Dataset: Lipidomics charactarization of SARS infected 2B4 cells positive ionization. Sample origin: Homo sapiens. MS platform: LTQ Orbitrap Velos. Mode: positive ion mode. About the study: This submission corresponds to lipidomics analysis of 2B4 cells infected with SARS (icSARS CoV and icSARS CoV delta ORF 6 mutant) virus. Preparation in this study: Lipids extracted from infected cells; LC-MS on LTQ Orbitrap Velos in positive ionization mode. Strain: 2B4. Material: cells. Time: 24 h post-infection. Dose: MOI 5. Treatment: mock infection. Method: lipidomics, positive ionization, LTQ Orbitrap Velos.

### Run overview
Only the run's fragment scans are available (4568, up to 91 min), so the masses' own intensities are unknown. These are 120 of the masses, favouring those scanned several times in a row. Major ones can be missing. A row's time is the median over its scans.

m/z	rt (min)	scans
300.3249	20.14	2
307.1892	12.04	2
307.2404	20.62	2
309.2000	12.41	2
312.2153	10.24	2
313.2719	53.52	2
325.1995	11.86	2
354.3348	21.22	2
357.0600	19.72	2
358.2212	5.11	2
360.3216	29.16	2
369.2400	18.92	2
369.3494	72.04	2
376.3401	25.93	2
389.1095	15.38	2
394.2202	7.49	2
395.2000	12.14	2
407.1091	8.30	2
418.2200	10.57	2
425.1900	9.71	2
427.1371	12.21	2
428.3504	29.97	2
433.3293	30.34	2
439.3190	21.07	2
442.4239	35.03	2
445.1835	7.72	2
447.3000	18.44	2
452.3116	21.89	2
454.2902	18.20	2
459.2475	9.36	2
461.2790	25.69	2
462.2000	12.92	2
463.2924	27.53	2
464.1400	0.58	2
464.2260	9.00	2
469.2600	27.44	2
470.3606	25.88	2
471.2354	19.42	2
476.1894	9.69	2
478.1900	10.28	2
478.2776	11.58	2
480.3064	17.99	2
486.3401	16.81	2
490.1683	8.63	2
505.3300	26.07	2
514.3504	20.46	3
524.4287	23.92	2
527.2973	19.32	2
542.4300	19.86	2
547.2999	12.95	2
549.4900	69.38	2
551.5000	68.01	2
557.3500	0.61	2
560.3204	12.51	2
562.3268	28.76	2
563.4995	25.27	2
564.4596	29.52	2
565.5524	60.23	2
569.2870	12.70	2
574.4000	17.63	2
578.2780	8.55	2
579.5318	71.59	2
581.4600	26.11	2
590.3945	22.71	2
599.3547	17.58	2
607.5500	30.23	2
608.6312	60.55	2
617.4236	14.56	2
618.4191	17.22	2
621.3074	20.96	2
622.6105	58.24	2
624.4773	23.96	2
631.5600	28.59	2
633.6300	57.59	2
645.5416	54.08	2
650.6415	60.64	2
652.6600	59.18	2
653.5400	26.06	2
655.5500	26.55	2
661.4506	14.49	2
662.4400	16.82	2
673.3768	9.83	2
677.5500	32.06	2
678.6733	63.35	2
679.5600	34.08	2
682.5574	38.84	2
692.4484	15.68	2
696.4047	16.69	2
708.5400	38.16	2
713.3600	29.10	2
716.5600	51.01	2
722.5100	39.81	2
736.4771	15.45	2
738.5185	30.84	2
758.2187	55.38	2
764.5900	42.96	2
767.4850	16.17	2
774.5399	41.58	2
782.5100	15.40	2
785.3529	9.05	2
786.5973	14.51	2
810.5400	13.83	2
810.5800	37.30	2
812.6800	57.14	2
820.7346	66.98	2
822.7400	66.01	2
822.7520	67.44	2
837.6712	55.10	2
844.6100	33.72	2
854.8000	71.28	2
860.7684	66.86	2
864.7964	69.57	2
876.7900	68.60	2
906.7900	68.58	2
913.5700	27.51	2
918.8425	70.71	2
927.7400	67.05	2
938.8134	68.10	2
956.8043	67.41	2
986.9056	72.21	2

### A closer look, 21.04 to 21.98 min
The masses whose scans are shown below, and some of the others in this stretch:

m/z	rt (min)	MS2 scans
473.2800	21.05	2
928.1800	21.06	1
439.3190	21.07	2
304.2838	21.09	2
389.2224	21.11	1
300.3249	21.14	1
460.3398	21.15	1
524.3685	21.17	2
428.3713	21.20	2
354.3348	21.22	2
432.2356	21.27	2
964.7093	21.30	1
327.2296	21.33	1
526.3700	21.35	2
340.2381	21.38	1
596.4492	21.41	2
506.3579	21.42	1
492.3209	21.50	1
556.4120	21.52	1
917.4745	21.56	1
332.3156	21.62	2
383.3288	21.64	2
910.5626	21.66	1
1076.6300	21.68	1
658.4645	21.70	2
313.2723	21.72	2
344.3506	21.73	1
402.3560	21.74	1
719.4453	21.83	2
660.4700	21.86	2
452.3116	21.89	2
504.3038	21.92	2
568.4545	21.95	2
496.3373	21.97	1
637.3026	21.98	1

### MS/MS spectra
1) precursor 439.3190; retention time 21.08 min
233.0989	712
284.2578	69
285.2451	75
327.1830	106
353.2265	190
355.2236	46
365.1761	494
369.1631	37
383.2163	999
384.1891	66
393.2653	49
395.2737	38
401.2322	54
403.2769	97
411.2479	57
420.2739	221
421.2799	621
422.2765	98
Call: Composition C29H43O3+; not identified further. This scan alone may not settle the call. Much of the strong signal is not assigned to this ion.

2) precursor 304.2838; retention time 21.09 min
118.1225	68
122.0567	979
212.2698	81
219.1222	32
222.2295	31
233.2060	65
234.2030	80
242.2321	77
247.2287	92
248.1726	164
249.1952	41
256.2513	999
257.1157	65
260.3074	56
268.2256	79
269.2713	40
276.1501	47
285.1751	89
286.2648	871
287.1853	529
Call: Tentative composition C17H38NO3+. This scan alone may not settle the call. Much of the strong signal is not assigned to this ion.

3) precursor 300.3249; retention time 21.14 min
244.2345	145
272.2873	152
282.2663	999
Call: Composition C19H42NO+; not identified further. This scan alone may not settle the call. Much of the strong signal is not assigned to this ion.

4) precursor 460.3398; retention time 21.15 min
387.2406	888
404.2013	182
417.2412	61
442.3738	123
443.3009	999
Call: Composition C28H46NO4+; not identified further. This scan alone may not settle the call.

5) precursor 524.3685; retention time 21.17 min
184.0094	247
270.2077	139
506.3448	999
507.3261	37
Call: Composition C26H55NO7P+; not identified further. This scan alone may not settle the call. Much of the strong signal is not assigned to this ion.

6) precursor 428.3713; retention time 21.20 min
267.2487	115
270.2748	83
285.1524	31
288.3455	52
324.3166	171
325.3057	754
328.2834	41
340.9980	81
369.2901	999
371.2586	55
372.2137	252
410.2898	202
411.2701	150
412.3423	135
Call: Tentative composition C25H50NO4+.

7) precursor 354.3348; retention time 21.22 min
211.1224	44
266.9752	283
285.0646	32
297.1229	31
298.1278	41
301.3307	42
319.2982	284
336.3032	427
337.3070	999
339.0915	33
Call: Composition C22H44NO2+; not identified further.

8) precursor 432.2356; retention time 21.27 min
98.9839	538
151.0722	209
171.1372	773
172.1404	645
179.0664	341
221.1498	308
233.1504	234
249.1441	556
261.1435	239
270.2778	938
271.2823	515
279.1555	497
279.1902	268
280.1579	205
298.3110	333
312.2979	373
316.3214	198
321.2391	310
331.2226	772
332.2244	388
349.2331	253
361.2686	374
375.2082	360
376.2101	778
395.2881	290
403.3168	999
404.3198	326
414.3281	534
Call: Low-mass fragments fit 171.1372 C10H19O2+. No formula scored well. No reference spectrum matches.

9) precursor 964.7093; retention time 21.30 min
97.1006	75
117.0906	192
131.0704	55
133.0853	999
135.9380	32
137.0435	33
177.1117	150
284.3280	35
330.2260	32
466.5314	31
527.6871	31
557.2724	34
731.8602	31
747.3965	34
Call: Ion C48H102NO17+, likely [M+NH4]+ of C48H98O17; structure open. Class: Organooxygen compounds.
Peaks:
- 177.1117 C8H17O4+
- 133.0853 C6H13O3+
- 131.0704 C6H11O3+
- 117.0906 C6H13O2+
- 97.1006 C7H13+
Candidates for C48H98O17 [M+NH4]+, with the chance of each:
- 0.47 CCCCCCCCCCCCCCCCOCCOCCOCCOCCOCCOCCOCCOCCOCCOCCOCCOCCOCCOCCOCCOCCO
- 0.53 not listed

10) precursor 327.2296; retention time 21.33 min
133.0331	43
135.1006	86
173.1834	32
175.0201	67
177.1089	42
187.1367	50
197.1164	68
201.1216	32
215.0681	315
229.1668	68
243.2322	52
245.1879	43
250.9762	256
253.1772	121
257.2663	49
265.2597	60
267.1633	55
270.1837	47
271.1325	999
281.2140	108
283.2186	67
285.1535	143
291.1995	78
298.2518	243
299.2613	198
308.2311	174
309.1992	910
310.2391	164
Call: Tentative composition C22H31O2+. This scan alone may not settle the call. Much of the strong signal is not assigned to this ion.

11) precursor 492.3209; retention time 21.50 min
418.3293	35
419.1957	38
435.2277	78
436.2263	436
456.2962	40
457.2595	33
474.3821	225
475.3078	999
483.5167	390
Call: Tentative composition C28H47NO4P+. Another ion of the same compound would help confirm this. Much of the strong signal is not assigned to this ion.

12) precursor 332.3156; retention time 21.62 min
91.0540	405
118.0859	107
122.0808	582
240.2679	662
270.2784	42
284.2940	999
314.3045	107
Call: Precursor loses H2O to 314.3045. Ranked ion formulas (unconfirmed): C19H42NO3+, score 0.78. The first would be C19H41NO3 as [M+H]+. If C19H42NO3+: fragment formulas: 314.3045 C19H40NO2+, 284.2940 C18H38NO+, 270.2784 C17H36NO+, 240.2679 C16H34N+, 122.0808 C4H12NO3+, 118.0859 C5H12NO2+, 91.0540 C7H7+. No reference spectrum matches.

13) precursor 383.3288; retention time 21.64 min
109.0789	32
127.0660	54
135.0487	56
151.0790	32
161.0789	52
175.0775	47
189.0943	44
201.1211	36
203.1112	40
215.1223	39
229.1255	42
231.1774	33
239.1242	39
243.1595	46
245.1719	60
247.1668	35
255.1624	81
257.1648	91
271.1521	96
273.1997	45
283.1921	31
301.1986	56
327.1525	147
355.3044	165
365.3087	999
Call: Composition C27H43O+; not identified further. This scan alone may not settle the call. Much of the strong signal is not assigned to this ion.

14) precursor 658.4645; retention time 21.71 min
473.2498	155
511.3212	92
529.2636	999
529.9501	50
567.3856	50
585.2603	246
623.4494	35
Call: Composition C39H64NO7+; not identified further. This scan alone may not settle the call. Much of the strong signal is not assigned to this ion.

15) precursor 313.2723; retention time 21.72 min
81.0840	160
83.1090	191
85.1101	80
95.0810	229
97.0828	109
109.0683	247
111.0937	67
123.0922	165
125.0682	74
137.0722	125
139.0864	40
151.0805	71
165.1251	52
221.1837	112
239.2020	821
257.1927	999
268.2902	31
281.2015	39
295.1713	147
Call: Tentative composition C19H37O3+. This scan alone may not settle the call. Much of the strong signal is not assigned to this ion.

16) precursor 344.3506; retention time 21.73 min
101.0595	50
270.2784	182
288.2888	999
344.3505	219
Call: Tentative composition C21H46NO2+.
Peaks:
- 344.3505 precursor
- 288.2888 C17H38NO2+ (loss of C4H8)
- 270.2784 C17H36NO+ (loss of C4H10O)
- 101.0595 C5H9O2+

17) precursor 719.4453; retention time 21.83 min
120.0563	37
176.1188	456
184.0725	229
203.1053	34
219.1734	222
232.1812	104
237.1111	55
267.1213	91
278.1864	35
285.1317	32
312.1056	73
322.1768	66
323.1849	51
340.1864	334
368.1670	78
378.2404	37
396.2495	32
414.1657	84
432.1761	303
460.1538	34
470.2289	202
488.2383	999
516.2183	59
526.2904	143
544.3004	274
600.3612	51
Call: Ranked ion formulas (unconfirmed): C39H63N2O10+, score 0.12. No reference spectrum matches.

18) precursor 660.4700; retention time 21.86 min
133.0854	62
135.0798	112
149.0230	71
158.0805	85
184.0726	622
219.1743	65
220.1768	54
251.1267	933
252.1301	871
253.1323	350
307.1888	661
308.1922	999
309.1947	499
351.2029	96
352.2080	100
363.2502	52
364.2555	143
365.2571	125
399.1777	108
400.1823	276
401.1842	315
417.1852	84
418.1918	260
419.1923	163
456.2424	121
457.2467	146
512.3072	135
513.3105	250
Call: Low-mass fragments fit 158.0805 C7H12NO3+, 135.0798 C9H11O+, 133.0854 C6H13O3+. No formula scored well. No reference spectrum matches.

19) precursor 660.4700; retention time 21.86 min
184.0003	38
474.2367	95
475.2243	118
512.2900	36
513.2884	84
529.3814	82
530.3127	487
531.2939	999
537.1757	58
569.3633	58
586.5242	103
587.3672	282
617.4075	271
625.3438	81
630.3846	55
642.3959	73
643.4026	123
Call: Tentative composition C39H64NO7+. The selected precursor is its M+2 isotope peak.

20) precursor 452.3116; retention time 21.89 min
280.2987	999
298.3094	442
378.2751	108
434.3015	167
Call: Tentatively the lipid LPE O-17:1 (C22H46NO6P, [M+H]+).
Peaks:
- 434.3015 C22H45NO5P+ (loss of H2O)
- 378.2751 C19H41NO4P+ (loss of C3H6O2)
- 298.3094 C19H40NO+
- 280.2987 C19H38N+

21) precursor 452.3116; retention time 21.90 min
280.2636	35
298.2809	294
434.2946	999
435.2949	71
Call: Composition C22H47NO6P+; not identified further. This scan alone may not settle the call.

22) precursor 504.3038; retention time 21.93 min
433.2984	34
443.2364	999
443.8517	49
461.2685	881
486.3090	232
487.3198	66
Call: Composition C23H48NNaO7P+; not identified further. This scan alone may not settle the call. Much of the strong signal is not assigned to this ion.

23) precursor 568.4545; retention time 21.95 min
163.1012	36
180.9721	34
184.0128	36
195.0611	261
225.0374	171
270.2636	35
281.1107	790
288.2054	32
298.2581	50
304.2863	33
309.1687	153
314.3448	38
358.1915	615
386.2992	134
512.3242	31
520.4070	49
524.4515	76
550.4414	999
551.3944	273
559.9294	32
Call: Tentative composition C33H62NO6+. This scan alone may not settle the call.

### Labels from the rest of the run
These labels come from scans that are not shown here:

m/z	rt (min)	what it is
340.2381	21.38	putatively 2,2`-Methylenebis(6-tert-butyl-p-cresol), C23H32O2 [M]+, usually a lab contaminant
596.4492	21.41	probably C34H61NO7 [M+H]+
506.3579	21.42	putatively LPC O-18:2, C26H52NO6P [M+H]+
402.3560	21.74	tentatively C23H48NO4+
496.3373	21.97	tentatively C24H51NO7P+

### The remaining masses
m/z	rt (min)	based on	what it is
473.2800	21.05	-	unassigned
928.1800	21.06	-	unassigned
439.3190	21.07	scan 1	probably C29H43O3+ (the spectrum may be mixed)
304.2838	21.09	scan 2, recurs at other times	tentatively C17H38NO3+ (the spectrum may be mixed) (perhaps background, or a peak's tail)
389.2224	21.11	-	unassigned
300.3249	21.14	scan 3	probably C19H42NO+ (the spectrum may be mixed)
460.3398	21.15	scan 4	probably C28H46NO4+
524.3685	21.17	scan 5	probably C26H55NO7P+ (the spectrum may be mixed)
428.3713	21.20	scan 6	tentatively C25H50NO4+
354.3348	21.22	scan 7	probably C22H44NO2+
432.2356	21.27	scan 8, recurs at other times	unassigned (perhaps background, or a peak's tail)
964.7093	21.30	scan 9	probably C48H98O17 [M+NH4]+
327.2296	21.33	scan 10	tentatively C22H31O2+ (the spectrum may be mixed)
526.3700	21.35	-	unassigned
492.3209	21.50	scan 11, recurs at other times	tentatively C28H47NO4P+ (the spectrum may be mixed) (perhaps background, or a peak's tail)
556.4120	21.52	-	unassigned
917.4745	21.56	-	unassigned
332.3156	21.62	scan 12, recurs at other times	unassigned (perhaps background, or a peak's tail)
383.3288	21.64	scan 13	probably C27H43O+ (the spectrum may be mixed)
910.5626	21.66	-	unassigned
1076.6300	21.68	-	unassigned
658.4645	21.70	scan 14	probably C39H64NO7+ (the spectrum may be mixed)
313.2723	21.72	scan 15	tentatively C19H37O3+ (the spectrum may be mixed)
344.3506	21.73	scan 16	tentatively C21H46NO2+
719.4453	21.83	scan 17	unassigned
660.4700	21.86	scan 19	perhaps an isotope peak of C39H64NO7+
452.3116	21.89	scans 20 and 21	tentatively LPE O-17:1, C22H46NO6P [M+H]+
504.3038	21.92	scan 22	probably C23H48NNaO7P+ (the spectrum may be mixed)
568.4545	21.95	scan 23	tentatively C33H62NO6+
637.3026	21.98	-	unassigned